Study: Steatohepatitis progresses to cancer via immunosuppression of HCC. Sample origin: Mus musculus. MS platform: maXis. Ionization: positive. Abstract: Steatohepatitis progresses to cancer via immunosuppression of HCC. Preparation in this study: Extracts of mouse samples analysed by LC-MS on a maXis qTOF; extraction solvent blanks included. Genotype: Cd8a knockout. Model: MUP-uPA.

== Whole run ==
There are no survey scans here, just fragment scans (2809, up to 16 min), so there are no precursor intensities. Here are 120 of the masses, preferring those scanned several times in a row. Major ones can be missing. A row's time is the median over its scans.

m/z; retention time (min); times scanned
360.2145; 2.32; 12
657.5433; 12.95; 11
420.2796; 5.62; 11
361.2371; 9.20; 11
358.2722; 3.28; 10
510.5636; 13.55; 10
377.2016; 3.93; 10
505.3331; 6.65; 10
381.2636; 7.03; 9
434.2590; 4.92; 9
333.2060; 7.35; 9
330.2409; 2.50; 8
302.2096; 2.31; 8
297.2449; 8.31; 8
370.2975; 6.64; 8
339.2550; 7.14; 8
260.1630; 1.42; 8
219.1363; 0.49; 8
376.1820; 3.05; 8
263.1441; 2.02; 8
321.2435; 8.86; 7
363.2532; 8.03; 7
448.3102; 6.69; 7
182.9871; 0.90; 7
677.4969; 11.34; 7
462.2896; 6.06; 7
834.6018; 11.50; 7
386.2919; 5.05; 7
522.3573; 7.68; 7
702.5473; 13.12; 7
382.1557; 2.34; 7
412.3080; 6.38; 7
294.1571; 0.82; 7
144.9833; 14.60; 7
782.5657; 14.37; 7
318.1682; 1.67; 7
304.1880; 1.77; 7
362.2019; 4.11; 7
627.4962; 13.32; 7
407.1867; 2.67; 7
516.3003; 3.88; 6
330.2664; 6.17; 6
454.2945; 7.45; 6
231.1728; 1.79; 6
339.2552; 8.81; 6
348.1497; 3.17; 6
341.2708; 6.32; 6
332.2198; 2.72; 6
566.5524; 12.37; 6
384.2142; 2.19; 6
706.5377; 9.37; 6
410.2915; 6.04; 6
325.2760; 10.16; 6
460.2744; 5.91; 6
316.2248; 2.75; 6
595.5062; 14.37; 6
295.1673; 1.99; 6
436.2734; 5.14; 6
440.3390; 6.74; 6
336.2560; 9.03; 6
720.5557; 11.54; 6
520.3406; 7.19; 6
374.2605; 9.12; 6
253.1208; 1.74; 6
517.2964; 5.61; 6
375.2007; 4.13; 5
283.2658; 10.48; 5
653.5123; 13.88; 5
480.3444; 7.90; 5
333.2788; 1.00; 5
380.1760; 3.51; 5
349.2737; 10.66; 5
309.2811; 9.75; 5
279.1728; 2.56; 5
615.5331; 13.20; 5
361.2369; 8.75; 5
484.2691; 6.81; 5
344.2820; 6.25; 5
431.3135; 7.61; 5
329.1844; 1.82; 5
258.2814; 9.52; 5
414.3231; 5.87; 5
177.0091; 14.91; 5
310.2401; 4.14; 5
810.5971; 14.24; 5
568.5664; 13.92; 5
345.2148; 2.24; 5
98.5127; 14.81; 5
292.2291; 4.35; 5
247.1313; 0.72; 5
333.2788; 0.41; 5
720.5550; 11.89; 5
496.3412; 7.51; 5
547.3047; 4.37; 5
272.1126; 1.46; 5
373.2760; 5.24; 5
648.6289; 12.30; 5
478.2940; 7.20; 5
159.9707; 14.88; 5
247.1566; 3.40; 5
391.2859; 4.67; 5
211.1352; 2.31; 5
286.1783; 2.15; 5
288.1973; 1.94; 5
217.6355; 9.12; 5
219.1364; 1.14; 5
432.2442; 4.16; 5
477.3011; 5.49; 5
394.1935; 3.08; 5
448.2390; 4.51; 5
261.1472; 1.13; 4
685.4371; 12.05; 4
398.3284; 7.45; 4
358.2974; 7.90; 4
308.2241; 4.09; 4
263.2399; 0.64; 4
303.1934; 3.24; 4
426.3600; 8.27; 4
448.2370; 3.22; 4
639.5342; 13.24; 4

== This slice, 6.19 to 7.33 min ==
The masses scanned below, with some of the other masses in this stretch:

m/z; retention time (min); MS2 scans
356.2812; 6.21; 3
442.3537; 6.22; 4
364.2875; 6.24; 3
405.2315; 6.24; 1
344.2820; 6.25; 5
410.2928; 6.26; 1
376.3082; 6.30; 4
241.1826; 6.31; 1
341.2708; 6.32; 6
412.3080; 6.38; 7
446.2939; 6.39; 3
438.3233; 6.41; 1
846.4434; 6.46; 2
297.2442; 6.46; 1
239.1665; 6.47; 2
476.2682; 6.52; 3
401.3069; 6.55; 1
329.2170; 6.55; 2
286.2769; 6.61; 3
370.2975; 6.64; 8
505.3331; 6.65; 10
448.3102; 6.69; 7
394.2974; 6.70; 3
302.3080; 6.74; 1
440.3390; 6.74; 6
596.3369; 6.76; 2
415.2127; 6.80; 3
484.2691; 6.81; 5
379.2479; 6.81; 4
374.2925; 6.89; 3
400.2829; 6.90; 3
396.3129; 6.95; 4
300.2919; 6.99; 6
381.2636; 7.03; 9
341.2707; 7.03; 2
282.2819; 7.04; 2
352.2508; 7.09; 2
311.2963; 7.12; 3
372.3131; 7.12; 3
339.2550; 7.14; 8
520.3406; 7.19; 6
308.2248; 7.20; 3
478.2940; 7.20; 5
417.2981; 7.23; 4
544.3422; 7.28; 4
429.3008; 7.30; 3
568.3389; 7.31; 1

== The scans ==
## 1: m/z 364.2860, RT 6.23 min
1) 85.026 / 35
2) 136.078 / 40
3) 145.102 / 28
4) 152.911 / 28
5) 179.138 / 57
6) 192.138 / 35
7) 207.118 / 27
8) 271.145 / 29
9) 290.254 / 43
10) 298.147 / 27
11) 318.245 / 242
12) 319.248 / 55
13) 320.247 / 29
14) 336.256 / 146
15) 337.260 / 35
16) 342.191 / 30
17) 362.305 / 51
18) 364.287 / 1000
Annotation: Tentative composition C22H38NO3+.

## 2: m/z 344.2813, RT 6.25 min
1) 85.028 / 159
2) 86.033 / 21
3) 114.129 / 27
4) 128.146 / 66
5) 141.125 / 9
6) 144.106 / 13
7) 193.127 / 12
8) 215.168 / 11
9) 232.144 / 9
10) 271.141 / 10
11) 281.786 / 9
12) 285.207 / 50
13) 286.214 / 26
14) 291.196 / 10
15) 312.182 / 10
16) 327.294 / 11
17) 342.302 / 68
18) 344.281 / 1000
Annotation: The ion is C19H38NO4+. Confidence 0.91. Likely class: Fatty Acyls.
Peak formulas, by exact mass: 85.028 C4H5O2+; 114.129 C7H16N+; 128.146 C8H18N+; 285.207 C16H29O4+; 344.281 C19H38NO4+ (precursor)

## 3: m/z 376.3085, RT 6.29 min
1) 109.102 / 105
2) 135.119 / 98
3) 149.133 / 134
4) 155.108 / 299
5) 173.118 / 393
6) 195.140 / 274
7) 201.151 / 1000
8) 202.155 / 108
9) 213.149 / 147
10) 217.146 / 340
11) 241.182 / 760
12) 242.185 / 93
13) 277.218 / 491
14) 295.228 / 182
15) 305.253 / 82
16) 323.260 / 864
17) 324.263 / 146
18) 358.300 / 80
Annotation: C20H42NO5+; most likely C20H38O5 as [M+NH4]+. No structure assigned. Confidence 0.93.
Peak formulas, by exact mass: 109.102 C8H13+; 135.119 C10H15+; 149.133 C11H17+; 155.108 C9H15O2+; 173.118 C9H17O3+; 195.140 C12H19O2+; 201.151 C11H21O3+; 217.146 C11H21O4+; 277.218 C18H29O2+; 295.228 C18H31O3+; 305.253 C20H33O2+; 323.260 C20H35O3+; 358.300 C20H40NO4+

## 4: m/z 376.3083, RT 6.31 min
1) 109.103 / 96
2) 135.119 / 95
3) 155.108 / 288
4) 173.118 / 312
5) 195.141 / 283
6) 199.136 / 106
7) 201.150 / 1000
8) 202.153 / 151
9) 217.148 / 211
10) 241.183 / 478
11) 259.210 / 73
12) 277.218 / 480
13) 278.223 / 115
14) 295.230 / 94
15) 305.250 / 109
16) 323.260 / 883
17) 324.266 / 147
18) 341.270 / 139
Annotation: C20H42NO5+; most likely C20H38O5 as [M+NH4]+. No structure assigned. Confidence 0.91.
Peak formulas, by exact mass: 109.103 C8H13+; 135.119 C10H15+; 155.108 C9H15O2+; 173.118 C9H17O3+; 195.141 C12H19O2+; 201.150 C11H21O3+; 277.218 C18H29O2+; 295.230 C18H31O3+; 305.250 C20H33O2+; 323.260 C20H35O3+; 341.270 C20H37O4+

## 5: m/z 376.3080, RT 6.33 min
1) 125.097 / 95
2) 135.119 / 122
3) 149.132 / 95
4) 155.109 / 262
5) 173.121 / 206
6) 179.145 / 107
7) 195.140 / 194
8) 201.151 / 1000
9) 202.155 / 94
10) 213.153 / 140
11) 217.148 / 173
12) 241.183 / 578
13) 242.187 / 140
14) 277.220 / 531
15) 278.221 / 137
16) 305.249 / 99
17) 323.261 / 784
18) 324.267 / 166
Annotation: The ion is C20H42NO5+. Confidence 0.99.
Peak formulas, by exact mass: 125.097 C8H13O+; 135.119 C10H15+; 149.132 C11H17+; 155.109 C9H15O2+; 179.145 C12H19O+; 195.140 C12H19O2+; 201.151 C11H21O3+; 277.220 C18H29O2+; 305.249 C20H33O2+; 323.261 C20H35O3+

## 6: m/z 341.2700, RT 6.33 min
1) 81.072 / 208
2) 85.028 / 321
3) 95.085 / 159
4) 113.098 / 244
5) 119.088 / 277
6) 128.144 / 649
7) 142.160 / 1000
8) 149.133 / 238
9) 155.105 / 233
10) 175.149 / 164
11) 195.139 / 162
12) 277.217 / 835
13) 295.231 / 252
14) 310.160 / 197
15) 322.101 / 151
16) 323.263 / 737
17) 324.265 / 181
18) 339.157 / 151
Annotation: Tentative composition C20H37O4+.

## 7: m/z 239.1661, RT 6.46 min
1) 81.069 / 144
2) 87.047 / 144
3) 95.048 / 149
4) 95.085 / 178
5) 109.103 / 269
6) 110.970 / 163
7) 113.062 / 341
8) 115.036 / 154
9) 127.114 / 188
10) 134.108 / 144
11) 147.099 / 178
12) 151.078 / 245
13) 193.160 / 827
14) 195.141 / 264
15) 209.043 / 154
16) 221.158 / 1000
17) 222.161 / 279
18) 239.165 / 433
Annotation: Tentative composition C14H23O3+.

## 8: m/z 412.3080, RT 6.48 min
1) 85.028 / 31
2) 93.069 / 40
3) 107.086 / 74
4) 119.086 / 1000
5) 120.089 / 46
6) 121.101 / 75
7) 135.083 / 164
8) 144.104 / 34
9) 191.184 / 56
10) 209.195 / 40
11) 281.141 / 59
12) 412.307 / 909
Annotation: The ion is C23H42NO5+. Confidence 0.90.
Peak formulas, by exact mass: 107.086 C8H11+; 119.086 C9H11+; 121.101 C9H13+; 135.083 C9H11O+; 412.307 C23H42NO5+ (precursor)

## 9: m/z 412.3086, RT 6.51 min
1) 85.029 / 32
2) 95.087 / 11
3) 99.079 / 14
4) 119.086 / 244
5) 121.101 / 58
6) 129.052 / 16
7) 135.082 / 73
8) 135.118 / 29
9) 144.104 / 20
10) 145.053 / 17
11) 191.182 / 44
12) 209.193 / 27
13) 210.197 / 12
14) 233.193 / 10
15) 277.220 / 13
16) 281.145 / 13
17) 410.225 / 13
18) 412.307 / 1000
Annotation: The ion is C23H42NO5+. Confidence 0.90.
Peak formulas, by exact mass: 85.029 C4H5O2+; 95.087 C7H11+; 99.079 C6H11O+; 119.086 C9H11+; 121.101 C9H13+; 135.082 C9H11O+; 135.118 C10H15+; 144.104 C7H14NO2+; 191.182 C14H23+; 209.193 C14H25O+; 233.193 C16H25O+; 277.220 C18H29O2+; 412.307 C23H42NO5+ (precursor)

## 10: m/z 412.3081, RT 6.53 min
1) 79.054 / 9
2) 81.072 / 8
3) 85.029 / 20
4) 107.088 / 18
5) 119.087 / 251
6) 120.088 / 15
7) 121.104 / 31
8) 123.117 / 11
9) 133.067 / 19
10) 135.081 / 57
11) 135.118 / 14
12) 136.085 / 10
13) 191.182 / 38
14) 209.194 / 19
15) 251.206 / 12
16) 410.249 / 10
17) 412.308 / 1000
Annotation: The ion is C23H42NO5+. Confidence 0.90.
Peak formulas, by exact mass: 85.029 C4H5O2+; 107.088 C8H11+; 119.087 C9H11+; 121.104 C9H13+; 123.117 C9H15+; 133.067 C9H9O+; 135.081 C9H11O+; 135.118 C10H15+; 191.182 C14H23+; 412.308 C23H42NO5+ (precursor)

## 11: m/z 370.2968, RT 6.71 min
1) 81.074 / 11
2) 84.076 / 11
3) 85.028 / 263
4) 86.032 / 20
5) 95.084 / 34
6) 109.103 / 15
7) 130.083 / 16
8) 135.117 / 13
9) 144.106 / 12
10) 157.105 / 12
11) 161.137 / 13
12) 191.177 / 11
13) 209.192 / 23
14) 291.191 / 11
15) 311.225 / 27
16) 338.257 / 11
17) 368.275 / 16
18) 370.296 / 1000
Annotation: The ion is C21H40NO4+. Confidence 0.97.
Peak formulas, by exact mass: 85.028 C4H5O2+; 95.084 C7H11+; 109.103 C8H13+; 135.117 C10H15+; 209.192 C14H25O+; 311.225 C18H31O4+; 370.296 C21H40NO4+ (precursor)

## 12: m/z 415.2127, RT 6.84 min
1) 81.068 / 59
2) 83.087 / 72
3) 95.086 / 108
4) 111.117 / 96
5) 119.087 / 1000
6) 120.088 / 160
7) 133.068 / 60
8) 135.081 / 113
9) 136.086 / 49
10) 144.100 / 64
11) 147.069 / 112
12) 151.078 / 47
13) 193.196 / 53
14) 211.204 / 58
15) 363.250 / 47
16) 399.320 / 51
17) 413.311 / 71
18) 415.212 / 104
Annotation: The ion is C24H31O6+. Confidence 0.90.
Peak formulas, by exact mass: 83.087 C6H11+; 95.086 C7H11+; 111.117 C8H15+; 119.087 C9H11+; 135.081 C9H11O+; 151.078 C9H11O2+; 193.196 C14H25+; 415.212 C24H31O6+ (precursor)
Ranked candidates for C24H30O6 [M+H]+: Dimethyldibenzylidene sorbitol, Cc1ccc(C2OC3COC(c4ccc(C)c(C)c4)OC3C(C(O)CO)O2)cc1C, p=0.14; CCc1ccc(C2OC3COC(c4ccc(CC)cc4)OC3C(C(O)CO)O2)cc1, p=0.10; Austinoneol, C=C1C2(C)CC3=C(C)C4(C=CC(=O)OC4(C)C)CCC3(C)C1(C(=O)OC)C(=O)C2O, p=0.09; not listed, p=0.67

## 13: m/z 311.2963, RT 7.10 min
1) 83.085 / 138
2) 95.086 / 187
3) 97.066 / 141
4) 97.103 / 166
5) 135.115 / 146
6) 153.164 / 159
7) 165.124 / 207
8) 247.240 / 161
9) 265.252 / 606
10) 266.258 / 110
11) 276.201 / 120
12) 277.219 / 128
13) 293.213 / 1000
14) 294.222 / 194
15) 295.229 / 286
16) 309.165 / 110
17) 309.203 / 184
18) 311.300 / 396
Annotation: Tentative composition C20H39O2+. Much of the strong signal is not assigned to this ion.

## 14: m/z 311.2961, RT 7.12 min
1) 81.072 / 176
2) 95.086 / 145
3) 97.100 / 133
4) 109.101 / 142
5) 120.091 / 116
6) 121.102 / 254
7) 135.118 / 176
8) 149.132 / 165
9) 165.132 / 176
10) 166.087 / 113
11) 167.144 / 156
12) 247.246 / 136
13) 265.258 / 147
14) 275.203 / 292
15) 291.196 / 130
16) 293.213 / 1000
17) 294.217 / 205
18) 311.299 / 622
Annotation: Tentative composition C20H39O2+. This scan alone may not settle the call.

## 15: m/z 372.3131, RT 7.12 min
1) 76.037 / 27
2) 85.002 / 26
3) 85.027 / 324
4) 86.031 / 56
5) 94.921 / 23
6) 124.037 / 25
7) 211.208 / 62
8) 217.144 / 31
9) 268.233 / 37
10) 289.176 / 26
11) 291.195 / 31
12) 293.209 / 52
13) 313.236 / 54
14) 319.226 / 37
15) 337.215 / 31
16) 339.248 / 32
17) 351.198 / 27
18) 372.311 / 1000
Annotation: Tentative composition C21H42NO4+. Confidence 0.83. Likely class: Fatty Acyls.
Peak formulas, by exact mass: 85.027 C4H5O2+; 211.208 C14H27O+; 217.144 C11H21O4+; 313.236 C18H33O4+; 372.311 C21H42NO4+ (precursor)

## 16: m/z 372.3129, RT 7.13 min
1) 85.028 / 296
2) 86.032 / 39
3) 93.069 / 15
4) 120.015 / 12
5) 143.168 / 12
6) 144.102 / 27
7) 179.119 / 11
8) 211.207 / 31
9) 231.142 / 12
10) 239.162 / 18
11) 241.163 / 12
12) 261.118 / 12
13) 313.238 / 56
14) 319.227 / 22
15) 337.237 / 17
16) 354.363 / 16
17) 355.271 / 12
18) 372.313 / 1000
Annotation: The ion is C21H42NO4+. Confidence 0.94. Likely class: Fatty Acyls.
Peak formulas, by exact mass: 85.028 C4H5O2+; 93.069 C7H9+; 144.102 C7H14NO2+; 211.207 C14H27O+; 313.238 C18H33O4+; 372.313 C21H42NO4+ (precursor)

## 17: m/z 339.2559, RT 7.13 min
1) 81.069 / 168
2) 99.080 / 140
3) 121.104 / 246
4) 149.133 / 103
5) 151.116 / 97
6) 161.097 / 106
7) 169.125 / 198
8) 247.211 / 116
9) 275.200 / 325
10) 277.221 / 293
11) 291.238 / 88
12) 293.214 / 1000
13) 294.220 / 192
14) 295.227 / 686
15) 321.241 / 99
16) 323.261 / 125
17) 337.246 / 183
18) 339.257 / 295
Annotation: Tentative composition C20H35O4+. Confidence 0.79.
Peak formulas, by exact mass: 81.069 C6H9+; 99.080 C6H11O+; 149.133 C11H17+; 161.097 C11H13O+; 169.125 C10H17O2+; 275.200 C18H27O2+; 277.221 C18H29O2+; 293.214 C18H29O3+; 295.227 C18H31O3+; 321.241 C20H33O3+; 339.257 C20H35O4+ (precursor)

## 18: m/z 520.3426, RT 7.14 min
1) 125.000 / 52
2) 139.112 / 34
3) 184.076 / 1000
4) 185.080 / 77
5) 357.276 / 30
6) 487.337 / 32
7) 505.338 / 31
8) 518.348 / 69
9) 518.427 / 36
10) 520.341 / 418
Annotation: C26H51NO7P+; most likely C26H50NO7P as [M+H]+. No structure assigned. Confidence 0.86. Likely class: Glycerophospholipids. This scan alone may not settle the call.
Peak formulas, by exact mass: 125.000 C2H6O4P+; 520.341 C26H51NO7P+ (precursor)

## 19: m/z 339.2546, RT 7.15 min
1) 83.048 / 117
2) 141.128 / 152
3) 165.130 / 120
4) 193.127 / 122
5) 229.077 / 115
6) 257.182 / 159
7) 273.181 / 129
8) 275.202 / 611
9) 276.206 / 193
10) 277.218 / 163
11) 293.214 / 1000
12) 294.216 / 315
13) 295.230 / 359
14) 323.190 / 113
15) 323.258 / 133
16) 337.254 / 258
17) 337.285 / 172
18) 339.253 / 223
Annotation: Tentative composition C20H35O4+. This scan alone may not settle the call. Confidence 0.84.
Peak formulas, by exact mass: 83.048 C5H7O+; 141.128 C9H17O+; 165.130 C11H17O+; 275.202 C18H27O2+; 277.218 C18H29O2+; 293.214 C18H29O3+; 295.230 C18H31O3+; 339.253 C20H35O4+ (precursor)

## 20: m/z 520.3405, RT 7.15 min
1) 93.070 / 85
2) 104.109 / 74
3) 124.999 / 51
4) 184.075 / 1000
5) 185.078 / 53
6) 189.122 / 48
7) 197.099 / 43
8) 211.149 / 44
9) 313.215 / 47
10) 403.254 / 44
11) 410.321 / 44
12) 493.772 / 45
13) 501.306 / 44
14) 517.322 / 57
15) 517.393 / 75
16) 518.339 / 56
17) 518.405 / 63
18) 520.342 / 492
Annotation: Tentatively the lipid LPC 18:2 (C26H50NO7P, [M+H]+). Confidence 0.58.
Peak formulas, by exact mass: 93.070 C7H9+; 104.109 C5H14NO+; 124.999 C2H6O4P+; 197.099 C14H13O+; 313.215 C14H34O5P+; 520.342 C26H51NO7P+ (precursor)

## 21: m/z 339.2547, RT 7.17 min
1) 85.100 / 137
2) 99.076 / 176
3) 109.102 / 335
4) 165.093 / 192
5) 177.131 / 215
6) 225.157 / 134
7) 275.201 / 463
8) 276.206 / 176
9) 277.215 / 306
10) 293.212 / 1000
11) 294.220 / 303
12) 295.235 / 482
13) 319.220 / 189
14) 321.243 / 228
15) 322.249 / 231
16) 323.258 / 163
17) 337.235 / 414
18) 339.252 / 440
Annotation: Tentative composition C20H35O4+.

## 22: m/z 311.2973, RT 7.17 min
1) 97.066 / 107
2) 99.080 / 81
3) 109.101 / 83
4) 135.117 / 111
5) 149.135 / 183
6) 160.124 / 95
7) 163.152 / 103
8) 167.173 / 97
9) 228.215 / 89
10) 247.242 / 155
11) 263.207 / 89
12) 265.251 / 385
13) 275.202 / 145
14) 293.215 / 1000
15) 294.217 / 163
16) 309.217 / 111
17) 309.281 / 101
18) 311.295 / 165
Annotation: Tentative composition C20H39O2+. This scan alone may not settle the call. Much of the strong signal is not assigned to this ion.

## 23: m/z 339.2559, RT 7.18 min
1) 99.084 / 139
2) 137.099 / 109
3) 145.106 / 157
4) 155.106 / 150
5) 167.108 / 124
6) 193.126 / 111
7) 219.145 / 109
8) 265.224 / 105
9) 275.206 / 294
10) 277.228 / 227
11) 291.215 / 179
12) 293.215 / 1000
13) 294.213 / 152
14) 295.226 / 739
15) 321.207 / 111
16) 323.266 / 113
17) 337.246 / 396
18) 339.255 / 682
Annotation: Tentative composition C20H35O4+. This scan alone may not settle the call.

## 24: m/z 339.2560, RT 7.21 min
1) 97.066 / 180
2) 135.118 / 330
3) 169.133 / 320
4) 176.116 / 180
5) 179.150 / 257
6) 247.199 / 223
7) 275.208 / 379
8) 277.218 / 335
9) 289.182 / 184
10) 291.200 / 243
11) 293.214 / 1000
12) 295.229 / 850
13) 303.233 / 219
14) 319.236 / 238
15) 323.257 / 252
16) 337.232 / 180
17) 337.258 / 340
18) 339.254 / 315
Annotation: Tentative composition C20H35O4+. This scan alone may not settle the call. Much of the strong signal is not assigned to this ion.

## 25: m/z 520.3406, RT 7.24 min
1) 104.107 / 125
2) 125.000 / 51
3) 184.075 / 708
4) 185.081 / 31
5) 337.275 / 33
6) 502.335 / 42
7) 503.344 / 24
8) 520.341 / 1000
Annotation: C26H51NO7P+; most likely C26H50NO7P as [M+H]+. No structure assigned. Confidence 0.94. Likely class: Glycerophospholipids.
Peak formulas, by exact mass: 104.107 C5H14NO+; 125.000 C2H6O4P+; 337.275 C21H37O3+; 502.335 C26H49NO6P+; 520.341 C26H51NO7P+ (precursor)

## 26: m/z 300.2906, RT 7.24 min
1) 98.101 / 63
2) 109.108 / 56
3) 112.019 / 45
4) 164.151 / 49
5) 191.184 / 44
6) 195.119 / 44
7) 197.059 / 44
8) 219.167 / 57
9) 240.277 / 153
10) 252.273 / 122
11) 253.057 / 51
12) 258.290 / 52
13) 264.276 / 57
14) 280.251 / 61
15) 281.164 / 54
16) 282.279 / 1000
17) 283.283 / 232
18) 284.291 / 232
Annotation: The ion is C18H38NO2+. Confidence 1.00.
Peak formulas, by exact mass: 282.279 C18H36NO+

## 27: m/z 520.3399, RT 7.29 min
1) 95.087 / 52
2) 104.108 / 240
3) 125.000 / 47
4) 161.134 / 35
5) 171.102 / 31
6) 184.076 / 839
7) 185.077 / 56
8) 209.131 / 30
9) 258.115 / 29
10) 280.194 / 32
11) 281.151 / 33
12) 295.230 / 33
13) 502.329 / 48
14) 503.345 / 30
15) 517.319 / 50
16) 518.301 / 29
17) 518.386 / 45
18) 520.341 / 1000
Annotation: Tentatively the lipid LPC 18:2 (C26H50NO7P, [M+H]+). Confidence 0.53.
Peak formulas, by exact mass: 95.087 C7H11+; 104.108 C5H14NO+; 125.000 C2H6O4P+; 161.134 C12H17+; 502.329 C26H49NO6P+; 520.341 C26H51NO7P+ (precursor)

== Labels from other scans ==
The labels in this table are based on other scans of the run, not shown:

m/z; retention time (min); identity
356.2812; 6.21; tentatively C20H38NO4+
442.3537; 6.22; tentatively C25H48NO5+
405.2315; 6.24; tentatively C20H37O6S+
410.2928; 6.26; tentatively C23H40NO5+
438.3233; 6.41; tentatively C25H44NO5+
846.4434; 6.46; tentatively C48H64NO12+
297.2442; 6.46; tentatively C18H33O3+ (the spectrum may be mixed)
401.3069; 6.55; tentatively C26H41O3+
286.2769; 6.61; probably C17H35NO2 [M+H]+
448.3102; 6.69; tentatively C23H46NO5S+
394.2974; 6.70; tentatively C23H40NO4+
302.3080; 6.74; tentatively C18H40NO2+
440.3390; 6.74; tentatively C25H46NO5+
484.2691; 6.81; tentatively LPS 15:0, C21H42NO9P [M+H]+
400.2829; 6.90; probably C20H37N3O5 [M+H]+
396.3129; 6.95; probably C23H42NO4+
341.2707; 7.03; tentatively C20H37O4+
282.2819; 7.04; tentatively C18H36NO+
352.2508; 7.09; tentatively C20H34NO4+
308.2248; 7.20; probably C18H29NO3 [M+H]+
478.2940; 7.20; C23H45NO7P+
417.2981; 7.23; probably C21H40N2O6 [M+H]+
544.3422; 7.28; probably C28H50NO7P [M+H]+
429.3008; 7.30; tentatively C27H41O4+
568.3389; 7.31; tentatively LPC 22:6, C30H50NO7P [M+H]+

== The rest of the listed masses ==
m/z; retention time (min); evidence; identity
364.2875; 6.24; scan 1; tentatively C22H38NO3+
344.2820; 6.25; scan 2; C19H38NO4+
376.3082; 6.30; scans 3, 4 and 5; probably C20H38O5 [M+NH4]+
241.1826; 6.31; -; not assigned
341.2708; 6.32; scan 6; tentatively C20H37O4+
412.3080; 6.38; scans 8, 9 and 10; C23H42NO5+
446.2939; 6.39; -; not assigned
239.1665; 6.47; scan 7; tentatively C14H23O3+
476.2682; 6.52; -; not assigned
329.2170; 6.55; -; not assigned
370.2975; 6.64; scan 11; C21H40NO4+
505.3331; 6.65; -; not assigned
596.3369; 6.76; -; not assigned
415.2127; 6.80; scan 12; C24H31O6+
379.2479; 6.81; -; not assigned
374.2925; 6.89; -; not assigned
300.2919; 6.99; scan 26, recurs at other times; C18H38NO2+ (perhaps background, or a peak's tail)
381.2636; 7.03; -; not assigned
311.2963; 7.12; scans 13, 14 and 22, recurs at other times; tentatively C20H39O2+ (the spectrum may be mixed) (perhaps background, or a peak's tail)
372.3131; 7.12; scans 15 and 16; tentatively C21H42NO4+
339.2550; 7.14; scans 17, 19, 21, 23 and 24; tentatively C20H35O4+
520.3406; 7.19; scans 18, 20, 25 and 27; tentatively LPC 18:2, C26H50NO7P [M+H]+